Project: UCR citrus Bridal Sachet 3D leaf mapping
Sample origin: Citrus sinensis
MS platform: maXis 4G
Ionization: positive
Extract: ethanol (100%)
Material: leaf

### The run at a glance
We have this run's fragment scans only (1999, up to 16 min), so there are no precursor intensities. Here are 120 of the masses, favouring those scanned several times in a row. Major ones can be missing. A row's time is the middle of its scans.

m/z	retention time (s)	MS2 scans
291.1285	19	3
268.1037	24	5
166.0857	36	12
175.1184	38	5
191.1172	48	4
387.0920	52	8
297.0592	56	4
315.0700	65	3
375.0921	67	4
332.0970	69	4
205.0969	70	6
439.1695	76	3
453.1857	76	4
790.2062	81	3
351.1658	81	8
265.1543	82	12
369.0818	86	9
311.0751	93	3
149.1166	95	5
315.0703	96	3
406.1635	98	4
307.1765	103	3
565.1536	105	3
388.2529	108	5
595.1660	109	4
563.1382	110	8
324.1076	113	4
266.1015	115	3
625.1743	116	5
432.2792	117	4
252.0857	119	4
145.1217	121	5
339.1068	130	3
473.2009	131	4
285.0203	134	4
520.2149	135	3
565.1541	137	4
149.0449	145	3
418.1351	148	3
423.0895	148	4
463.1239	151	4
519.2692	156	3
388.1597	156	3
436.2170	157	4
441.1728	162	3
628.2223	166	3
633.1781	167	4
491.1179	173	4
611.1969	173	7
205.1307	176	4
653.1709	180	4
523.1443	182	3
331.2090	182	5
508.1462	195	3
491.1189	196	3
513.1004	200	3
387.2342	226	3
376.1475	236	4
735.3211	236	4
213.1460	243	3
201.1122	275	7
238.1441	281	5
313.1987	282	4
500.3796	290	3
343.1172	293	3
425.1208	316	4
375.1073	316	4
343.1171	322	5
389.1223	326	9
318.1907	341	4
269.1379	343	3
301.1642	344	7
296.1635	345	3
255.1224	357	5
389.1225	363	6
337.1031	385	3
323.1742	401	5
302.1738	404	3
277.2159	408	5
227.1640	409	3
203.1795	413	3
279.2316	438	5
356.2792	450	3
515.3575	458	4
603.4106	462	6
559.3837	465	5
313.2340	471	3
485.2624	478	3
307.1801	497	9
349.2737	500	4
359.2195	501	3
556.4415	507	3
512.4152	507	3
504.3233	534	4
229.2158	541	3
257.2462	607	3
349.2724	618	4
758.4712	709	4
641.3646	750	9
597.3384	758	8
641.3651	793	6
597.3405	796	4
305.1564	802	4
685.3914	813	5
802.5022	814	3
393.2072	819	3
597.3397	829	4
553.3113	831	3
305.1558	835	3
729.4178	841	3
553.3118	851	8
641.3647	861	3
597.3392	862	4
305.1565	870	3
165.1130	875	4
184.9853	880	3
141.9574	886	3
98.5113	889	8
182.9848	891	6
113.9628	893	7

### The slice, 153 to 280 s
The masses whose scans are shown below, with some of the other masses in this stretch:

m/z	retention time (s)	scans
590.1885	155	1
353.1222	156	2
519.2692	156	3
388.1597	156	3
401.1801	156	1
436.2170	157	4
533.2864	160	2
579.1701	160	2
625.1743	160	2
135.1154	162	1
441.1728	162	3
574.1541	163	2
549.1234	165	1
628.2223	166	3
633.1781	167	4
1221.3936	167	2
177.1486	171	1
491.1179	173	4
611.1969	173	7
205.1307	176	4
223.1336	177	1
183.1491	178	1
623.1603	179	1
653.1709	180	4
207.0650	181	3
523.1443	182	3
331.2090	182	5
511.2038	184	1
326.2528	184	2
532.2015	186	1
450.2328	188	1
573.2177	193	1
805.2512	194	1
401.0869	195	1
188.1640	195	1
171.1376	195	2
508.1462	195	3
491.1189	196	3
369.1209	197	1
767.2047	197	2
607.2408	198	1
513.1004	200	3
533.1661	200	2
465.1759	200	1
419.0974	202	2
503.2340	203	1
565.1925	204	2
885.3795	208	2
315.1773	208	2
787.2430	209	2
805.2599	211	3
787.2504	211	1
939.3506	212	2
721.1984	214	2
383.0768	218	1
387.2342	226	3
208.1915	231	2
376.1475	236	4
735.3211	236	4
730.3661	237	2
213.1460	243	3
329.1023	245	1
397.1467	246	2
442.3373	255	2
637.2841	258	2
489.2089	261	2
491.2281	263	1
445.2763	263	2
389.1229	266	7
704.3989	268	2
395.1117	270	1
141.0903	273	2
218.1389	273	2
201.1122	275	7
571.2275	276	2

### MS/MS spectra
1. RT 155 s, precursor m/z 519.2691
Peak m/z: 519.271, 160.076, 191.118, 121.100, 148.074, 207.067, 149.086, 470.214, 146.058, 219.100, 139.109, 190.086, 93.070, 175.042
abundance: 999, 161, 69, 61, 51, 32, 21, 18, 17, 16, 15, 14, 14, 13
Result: C27H39N2O8+; most likely C27H38N2O8 as [M+H]+. No structure assigned.
Peak formulas, by exact mass:
93.070: C7H9+
160.076: C10H10NO+
190.086: C11H12NO2+
191.118: C11H15N2O+
207.067: C14H9NO+•
219.100: C13H15O3+
470.214: C26H32NO7+
519.271: C27H39N2O8+ (precursor)

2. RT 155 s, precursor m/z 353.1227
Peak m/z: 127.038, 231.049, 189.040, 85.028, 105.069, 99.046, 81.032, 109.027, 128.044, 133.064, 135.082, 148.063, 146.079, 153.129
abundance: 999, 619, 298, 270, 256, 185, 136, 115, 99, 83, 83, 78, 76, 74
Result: Tentative composition C17H21O8+. A better scan would help confirm this.
Peak formulas, by exact mass:
85.028: C4H5O2+
105.069: C8H9+
109.027: C6H5O2+
133.064: C9H9O+
189.040: C7H9O6+
231.049: C9H11O7+

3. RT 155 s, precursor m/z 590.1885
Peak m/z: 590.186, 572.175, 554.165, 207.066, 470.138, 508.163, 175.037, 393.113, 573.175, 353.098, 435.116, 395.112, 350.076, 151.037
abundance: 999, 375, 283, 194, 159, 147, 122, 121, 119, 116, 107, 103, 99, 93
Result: Candidate ion formulas, none certain: C32H29N3NaO7+ 0.09. Precursor loses 2 H2O to 554.165.

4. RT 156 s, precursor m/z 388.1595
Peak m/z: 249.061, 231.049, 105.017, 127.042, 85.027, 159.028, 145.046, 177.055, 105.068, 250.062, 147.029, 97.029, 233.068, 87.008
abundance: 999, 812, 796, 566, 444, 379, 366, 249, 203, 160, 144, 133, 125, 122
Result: Low-mass fragments fit 105.017 C3H5O4+, 97.029 C5H5O2+, 87.008 C3H3O3+.

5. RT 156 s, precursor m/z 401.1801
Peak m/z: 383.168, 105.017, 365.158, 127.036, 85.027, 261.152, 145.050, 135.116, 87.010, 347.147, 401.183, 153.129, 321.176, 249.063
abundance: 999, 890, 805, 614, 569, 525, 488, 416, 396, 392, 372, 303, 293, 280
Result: Tentative composition C19H29O9+.

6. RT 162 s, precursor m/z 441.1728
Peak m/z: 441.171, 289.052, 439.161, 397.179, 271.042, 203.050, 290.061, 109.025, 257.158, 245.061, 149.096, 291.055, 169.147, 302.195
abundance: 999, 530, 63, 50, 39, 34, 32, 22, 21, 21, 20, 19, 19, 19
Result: C19H30NaO10+; most likely C19H30O10 as [M+Na]+. No structure assigned.
Peak formulas, by exact mass:
109.025: C4H6NaO2+
271.042: C9H12NaO8+
289.052: C9H14NaO9+
441.171: C19H30NaO10+ (precursor)

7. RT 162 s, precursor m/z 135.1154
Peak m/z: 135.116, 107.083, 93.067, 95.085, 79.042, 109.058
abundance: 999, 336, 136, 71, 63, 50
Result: Precursor loses C2H4 to 107.083. Low-mass fragments fit 95.085 C7H11+.

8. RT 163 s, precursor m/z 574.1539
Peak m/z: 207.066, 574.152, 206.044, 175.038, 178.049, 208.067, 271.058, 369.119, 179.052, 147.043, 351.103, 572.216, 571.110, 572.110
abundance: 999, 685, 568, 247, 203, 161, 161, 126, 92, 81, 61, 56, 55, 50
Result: C27H28NO13+; most likely C27H27NO13 as [M+H]+. No structure assigned.
Peak formulas, by exact mass:
175.038: C10H7O3+
178.049: C9H8NO3+
206.044: C10H8NO4+
207.066: C11H11O4+
271.058: C15H11O5+
351.103: C24H15O3+
369.119: C17H21O9+
574.152: C27H28NO13+ (precursor)

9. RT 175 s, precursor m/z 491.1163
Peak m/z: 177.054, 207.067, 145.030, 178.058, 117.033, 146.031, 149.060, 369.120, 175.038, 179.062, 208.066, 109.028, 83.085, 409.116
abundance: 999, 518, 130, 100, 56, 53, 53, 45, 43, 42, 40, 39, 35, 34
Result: Tentative composition C23H23O12+. A better scan would help confirm this.
Peak formulas, by exact mass:
117.033: C8H5O+
149.060: C9H9O2+
175.038: C10H7O3+
177.054: C10H9O3+

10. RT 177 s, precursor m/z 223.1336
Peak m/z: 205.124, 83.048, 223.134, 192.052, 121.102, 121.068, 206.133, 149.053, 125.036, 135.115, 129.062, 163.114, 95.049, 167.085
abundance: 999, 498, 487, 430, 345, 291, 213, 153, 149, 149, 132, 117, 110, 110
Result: Tentative composition C13H19O3+. Much of the strong signal is not assigned to this ion.

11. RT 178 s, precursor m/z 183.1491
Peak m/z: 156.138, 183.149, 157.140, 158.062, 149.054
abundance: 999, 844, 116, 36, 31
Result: C10H19N2O+; most likely C10H18N2O as [M+H]+. No structure assigned. A better scan would help confirm this.
Peak formulas, by exact mass:
156.138: C9H18NO+ loss of HCN
183.149: C10H19N2O+ (precursor)

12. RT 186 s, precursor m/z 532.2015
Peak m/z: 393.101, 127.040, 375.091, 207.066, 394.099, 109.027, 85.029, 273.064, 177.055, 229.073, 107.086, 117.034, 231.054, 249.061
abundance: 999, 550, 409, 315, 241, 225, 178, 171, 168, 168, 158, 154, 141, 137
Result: Tentative composition C23H34NO13+. This ion alone may not settle the call.
Peak formulas, by exact mass:
85.029: C4H5O2+
107.086: C8H11+
109.027: C6H5O2+
117.034: C8H5O+
127.040: C6H7O3+
177.055: C10H9O3+
207.066: C11H11O4+
229.073: C13H11NO3+•
231.054: C12H9NO4+•
249.061: C9H13O8+
273.064: C14H11NO5+•
375.091: C15H19O11+
393.101: C15H21O12+
394.099: C14H20NO12+

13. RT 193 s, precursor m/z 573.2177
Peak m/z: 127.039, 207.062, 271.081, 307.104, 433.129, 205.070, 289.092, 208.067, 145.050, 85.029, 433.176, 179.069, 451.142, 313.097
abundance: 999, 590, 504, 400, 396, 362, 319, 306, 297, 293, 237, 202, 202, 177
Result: Composition C26H37O14+; not identified further.
Peak formulas, by exact mass:
85.029: C4H5O2+
127.039: C6H7O3+
145.050: C6H9O4+
179.069: C10H11O3+
205.070: C8H13O6+
271.081: C12H15O7+
289.092: C12H17O8+
307.104: C12H19O9+
451.142: C18H27O13+

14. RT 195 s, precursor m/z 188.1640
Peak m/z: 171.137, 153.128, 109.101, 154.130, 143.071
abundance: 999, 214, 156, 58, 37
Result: Composition C10H22NO2+; not identified further.
Peak formulas, by exact mass:
109.101: C8H13+
153.128: C10H17O+ loss of H2O + NH3
171.137: C10H19O2+ loss of NH3

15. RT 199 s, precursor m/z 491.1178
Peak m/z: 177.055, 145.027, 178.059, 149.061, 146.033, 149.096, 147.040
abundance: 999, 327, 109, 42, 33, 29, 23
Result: Composition C23H23O12+; not identified further.
Peak formulas, by exact mass:
145.027: C9H5O2+
177.055: C10H9O3+

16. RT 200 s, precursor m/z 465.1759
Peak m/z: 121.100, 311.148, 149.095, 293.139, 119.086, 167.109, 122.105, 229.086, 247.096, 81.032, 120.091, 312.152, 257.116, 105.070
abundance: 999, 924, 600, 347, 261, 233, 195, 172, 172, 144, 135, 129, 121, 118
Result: C23H29O10+; most likely C23H28O10 as [M+H]+. No structure assigned.
Possible structures for C23H30O11 [M+H-H2O]+ (probability):
CC(C)(O)C1CC=C(C(=O)OCC2OC(Oc3ccc(C(=O)O)cc3O)C(O)C(O)C2O)CC1 (in silico) 0.08
CC(C)(O)C1CC=C(C(=O)OCC2OC(Oc3ccc(O)c(C(=O)O)c3)C(O)C(O)C2O)CC1 (in silico) 0.03
other 0.89
Peak formulas, by exact mass:
105.070: C8H9+
119.086: C9H11+
121.100: C9H13+
149.095: C10H13O+
229.086: C14H13O3+
247.096: C14H15O4+
257.116: C16H17O3+
293.139: C16H21O5+
311.148: C16H23O6+

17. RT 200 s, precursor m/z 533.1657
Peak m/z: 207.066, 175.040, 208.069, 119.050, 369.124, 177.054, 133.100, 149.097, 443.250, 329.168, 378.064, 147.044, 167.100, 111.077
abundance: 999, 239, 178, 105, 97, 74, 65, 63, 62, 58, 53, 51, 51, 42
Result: Tentative composition C26H29O12+.
Peak formulas, by exact mass:
119.050: C8H7O+
133.100: C10H13+
147.044: C9H7O2+
149.097: C10H13O+
177.054: C10H9O3+
207.066: C11H11O4+

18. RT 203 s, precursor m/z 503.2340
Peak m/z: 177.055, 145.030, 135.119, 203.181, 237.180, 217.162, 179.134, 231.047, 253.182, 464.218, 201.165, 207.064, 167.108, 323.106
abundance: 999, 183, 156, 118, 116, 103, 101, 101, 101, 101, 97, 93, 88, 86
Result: No confident match or formula.

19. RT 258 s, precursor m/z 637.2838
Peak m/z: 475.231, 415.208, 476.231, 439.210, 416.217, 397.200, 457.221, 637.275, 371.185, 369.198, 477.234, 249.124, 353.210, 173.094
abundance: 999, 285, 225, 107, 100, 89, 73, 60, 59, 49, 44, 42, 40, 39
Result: C32H45O13+; most likely C32H44O13 as [M+H]+. No structure assigned.
Peak formulas, by exact mass:
371.185: C22H27O5+
397.200: C24H29O5+
415.208: C24H31O6+
416.217: C24H32O6+•
439.210: C26H31O6+
457.221: C26H33O7+
475.231: C26H35O8+

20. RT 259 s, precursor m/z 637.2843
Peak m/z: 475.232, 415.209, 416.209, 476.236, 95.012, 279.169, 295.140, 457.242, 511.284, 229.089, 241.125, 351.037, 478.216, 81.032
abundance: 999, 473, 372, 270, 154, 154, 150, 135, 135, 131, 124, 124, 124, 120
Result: Composition C32H45O13+; not identified further. A better scan would help confirm this.

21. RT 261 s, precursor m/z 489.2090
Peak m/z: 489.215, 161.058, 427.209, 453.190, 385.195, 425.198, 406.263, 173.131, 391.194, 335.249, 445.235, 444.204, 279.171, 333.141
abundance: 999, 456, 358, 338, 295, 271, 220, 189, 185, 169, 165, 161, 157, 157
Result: Precursor loses 2 H2O to 453.190.

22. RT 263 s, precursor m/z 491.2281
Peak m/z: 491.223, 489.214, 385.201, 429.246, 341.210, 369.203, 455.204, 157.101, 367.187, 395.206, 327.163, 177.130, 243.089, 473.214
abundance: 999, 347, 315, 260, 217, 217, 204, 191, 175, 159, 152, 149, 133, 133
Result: Tentative composition C26H35O9+.

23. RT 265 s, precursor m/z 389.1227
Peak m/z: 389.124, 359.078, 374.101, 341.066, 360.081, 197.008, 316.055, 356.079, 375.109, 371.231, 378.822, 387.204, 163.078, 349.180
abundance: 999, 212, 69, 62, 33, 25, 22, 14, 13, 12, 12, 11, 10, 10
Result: C20H21O8+; most likely C20H20O8 as [M+H]+. No structure assigned. A better scan would help confirm this.
Possible structures for C20H20O8 [M+H]+ (probability):
5-Demethylnobiletin, COc1ccc(-c2cc(=O)c3c(O)c(OC)c(OC)c(OC)c3o2)cc1OC 0.06
4'-hydroxy-3',5,6,7,8-pentamethoxyflavone, COc1cc(-c2cc(=O)c3c(OC)c(OC)c(OC)c(OC)c3o2)ccc1O 0.04
COc1cc2oc(-c3ccc(OC)c(OC)c3O)c(OC)c(=O)c2cc1OC 0.03
UNII-8YB4C23QVN, COc1ccc(-c2cc(=O)c3c(OC)c(OC)c(O)c(OC)c3o2)cc1OC 0.03
other 0.84
Peak formulas, by exact mass:
197.008: C8H5O6+
316.055: C16H12O7+•
341.066: C18H13O7+
359.078: C18H15O8+ loss of C2H6
374.101: C19H18O8+•
375.109: C19H19O8+ loss of CH2
389.124: C20H21O8+ (precursor)

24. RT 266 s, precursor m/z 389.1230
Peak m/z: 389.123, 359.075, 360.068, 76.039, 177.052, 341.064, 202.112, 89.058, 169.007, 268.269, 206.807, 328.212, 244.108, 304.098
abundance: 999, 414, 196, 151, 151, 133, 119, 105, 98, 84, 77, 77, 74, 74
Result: Tentative composition C20H21O8+. A better scan would help confirm this.

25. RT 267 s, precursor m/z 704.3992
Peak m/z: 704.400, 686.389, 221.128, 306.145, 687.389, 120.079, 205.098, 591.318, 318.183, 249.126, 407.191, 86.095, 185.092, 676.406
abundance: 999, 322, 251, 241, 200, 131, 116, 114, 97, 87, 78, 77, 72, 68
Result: C34H54N7O9+; most likely C34H53N7O9 as [M+H]+. No structure assigned.
Peak formulas, by exact mass:
185.092: C8H13N2O3+
205.098: C11H13N2O2+
221.128: C12H17N2O2+
249.126: C18H17O+
407.191: C19H27N4O6+
591.318: C33H43N4O6+
676.406: C33H54N7O8+ loss of CO
686.389: C34H52N7O8+ loss of H2O
704.400: C34H54N7O9+ (precursor)

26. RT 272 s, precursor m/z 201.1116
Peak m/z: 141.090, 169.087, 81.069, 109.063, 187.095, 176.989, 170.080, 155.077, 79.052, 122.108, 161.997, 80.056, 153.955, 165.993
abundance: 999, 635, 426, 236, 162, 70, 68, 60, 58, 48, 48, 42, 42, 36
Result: Composition C10H17O4+; not identified further. A better scan would help confirm this.

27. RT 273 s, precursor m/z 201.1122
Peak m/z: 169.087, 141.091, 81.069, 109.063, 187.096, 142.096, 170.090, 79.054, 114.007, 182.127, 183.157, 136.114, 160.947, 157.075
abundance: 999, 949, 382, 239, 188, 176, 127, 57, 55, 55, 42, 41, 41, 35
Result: Composition C10H17O4+; not identified further. A better scan would help confirm this.

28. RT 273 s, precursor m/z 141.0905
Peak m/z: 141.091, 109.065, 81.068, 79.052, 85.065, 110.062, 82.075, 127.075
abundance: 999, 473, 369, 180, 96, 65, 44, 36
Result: Composition C8H13O2+; not identified further. A better scan would help confirm this.

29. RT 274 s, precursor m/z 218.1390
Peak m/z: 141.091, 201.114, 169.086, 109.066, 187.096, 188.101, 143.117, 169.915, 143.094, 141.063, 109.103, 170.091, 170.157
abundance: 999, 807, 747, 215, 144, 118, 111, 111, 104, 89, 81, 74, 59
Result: Tentative composition C10H20NO4+. This ion alone may not settle the call.
Peak formulas, by exact mass:
141.091: C8H13O2+ loss of C2H7NO2
169.086: C9H13O3+
187.096: C9H15O4+ loss of CH5N

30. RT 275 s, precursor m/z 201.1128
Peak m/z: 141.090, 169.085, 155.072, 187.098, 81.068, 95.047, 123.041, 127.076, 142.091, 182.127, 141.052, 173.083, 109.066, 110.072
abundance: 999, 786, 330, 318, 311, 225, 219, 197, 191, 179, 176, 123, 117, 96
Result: Composition C10H17O4+; not identified further. A better scan would help confirm this.

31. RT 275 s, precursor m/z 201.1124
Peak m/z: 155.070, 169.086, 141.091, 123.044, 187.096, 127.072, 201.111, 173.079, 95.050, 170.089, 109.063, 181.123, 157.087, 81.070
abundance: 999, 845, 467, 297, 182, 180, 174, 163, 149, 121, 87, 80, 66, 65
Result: C10H17O4+; most likely C10H16O4 as [M+H]+. No structure assigned.
Peak formulas, by exact mass:
81.070: C6H9+
95.050: C6H7O+
123.044: C7H7O2+
141.091: C8H13O2+ loss of C2H4O2
155.070: C8H11O3+ loss of C2H6O
169.086: C9H13O3+ loss of CH4O
173.079: C8H13O4+ loss of C2H4
187.096: C9H15O4+ loss of CH2
201.111: C10H17O4+ (precursor)

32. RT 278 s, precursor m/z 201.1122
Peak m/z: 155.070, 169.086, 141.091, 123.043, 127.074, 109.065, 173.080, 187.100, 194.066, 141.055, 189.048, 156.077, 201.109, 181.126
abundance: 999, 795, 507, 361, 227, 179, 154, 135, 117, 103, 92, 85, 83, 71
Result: C10H17O4+; most likely C10H16O4 as [M+H]+. No structure assigned.
Peak formulas, by exact mass:
109.065: C7H9O+ loss of C3H8O3
123.043: C7H7O2+
141.055: C7H9O3+ loss of C3H8O
141.091: C8H13O2+ loss of C2H4O2
155.070: C8H11O3+ loss of C2H6O
169.086: C9H13O3+ loss of CH4O
173.080: C8H13O4+ loss of C2H4

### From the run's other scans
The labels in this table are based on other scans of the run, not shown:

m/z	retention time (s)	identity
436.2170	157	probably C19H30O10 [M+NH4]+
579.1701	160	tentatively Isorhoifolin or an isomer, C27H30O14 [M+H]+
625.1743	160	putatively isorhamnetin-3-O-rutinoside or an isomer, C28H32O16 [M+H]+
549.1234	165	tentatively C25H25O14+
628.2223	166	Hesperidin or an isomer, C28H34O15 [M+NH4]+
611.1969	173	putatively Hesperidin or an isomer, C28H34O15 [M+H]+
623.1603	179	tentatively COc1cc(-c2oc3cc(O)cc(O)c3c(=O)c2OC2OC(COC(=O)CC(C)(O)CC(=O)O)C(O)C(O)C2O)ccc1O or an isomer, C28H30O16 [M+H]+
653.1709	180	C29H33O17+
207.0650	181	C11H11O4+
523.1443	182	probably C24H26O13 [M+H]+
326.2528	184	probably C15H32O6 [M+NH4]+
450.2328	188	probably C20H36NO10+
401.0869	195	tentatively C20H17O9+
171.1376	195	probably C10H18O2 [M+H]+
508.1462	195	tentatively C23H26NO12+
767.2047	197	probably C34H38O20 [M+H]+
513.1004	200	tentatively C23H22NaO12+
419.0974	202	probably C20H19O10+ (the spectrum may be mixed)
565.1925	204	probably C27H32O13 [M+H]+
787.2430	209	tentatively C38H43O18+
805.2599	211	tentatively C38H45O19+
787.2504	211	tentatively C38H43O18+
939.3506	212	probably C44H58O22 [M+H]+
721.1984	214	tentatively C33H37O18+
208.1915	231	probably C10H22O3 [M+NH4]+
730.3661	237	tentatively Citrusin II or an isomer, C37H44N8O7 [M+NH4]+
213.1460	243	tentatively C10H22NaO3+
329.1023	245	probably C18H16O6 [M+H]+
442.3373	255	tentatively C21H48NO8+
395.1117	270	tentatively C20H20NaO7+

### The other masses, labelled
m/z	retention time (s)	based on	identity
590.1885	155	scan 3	not assigned
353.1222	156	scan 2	tentatively C17H21O8+
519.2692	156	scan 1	probably C27H38N2O8 [M+H]+
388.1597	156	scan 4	not assigned
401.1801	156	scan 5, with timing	probably [M+H-H2O]+ of the molecule that gives 436.2170 (C19H30O10)
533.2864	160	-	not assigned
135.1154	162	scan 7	not assigned
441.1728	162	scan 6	probably C19H30O10 [M+Na]+
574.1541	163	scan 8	probably C27H27NO13 [M+H]+
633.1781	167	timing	probably [M+Na]+ of the molecule that gives 628.2223 (Hesperidin or an isomer)
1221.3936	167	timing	probably [2M+H]+ of the molecule that gives 628.2223 (Hesperidin or an isomer)
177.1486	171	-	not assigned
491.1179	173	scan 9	tentatively C23H23O12+
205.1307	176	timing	probably [M+Na]+ of the molecule that gives 183.1491 (C10H18N2O)
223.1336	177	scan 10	tentatively C13H19O3+ (the spectrum may be mixed)
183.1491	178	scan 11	probably C10H18N2O [M+H]+
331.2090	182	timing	probably [M+Na]+ of the molecule that gives 326.2528 (C15H32O6)
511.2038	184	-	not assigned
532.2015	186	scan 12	tentatively C23H34NO13+
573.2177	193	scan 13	C26H37O14+
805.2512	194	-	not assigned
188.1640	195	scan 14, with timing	probably [M+NH4]+ of the molecule that gives 171.1376 (C10H18O2)
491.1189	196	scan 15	C23H23O12+
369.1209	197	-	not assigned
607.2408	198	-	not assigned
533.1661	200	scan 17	tentatively C26H29O12+
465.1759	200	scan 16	probably C23H28O10 [M+H]+
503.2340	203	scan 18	not assigned
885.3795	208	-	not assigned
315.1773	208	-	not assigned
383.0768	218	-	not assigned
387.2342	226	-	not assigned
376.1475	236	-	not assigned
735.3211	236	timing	probably [M+Na]+ of the molecule that gives 730.3661 (tentatively Citrusin II or an isomer)
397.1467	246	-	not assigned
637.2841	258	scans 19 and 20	probably C32H44O13 [M+H]+
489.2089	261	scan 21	not assigned
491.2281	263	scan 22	tentatively C26H35O9+
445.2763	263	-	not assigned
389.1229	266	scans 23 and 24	probably C20H20O8 [M+H]+
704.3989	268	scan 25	probably C34H53N7O9 [M+H]+
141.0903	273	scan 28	probably C8H13O2+
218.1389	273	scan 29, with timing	probably [M+NH4]+ of the molecule that gives 201.1122 (C10H16O4)
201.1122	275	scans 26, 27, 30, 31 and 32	probably C10H16O4 [M+H]+
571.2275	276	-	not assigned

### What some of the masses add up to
- At 157 s, 2 masses probably come from one molecule, C19H30O10: 436.2170 [M+NH4]+ and 401.1801 [M+H-H2O]+.
- At 166 s, 3 masses probably come from one molecule, Hesperidin or an isomer (C28H34O15): 628.2223 [M+NH4]+, 633.1781 [M+Na]+ and 1221.3936 [2M+H]+.
- At 178 s, 2 masses probably come from one molecule, C10H18N2O: 183.1491 [M+H]+ and 205.1307 [M+Na]+.
- At 184 s, 2 masses probably come from one molecule, C15H32O6: 326.2528 [M+NH4]+ and 331.2090 [M+Na]+.
- At 195 s, 2 masses probably come from one molecule, C10H18O2: 171.1376 [M+H]+ and 188.1640 [M+NH4]+.
- At 237 s, 2 masses probably come from one molecule, tentatively Citrusin II or an isomer (C37H44N8O7): 730.3661 [M+NH4]+ and 735.3211 [M+Na]+.
- At 275 s, 2 masses probably come from one molecule, C10H16O4: 201.1122 [M+H]+ and 218.1389 [M+NH4]+.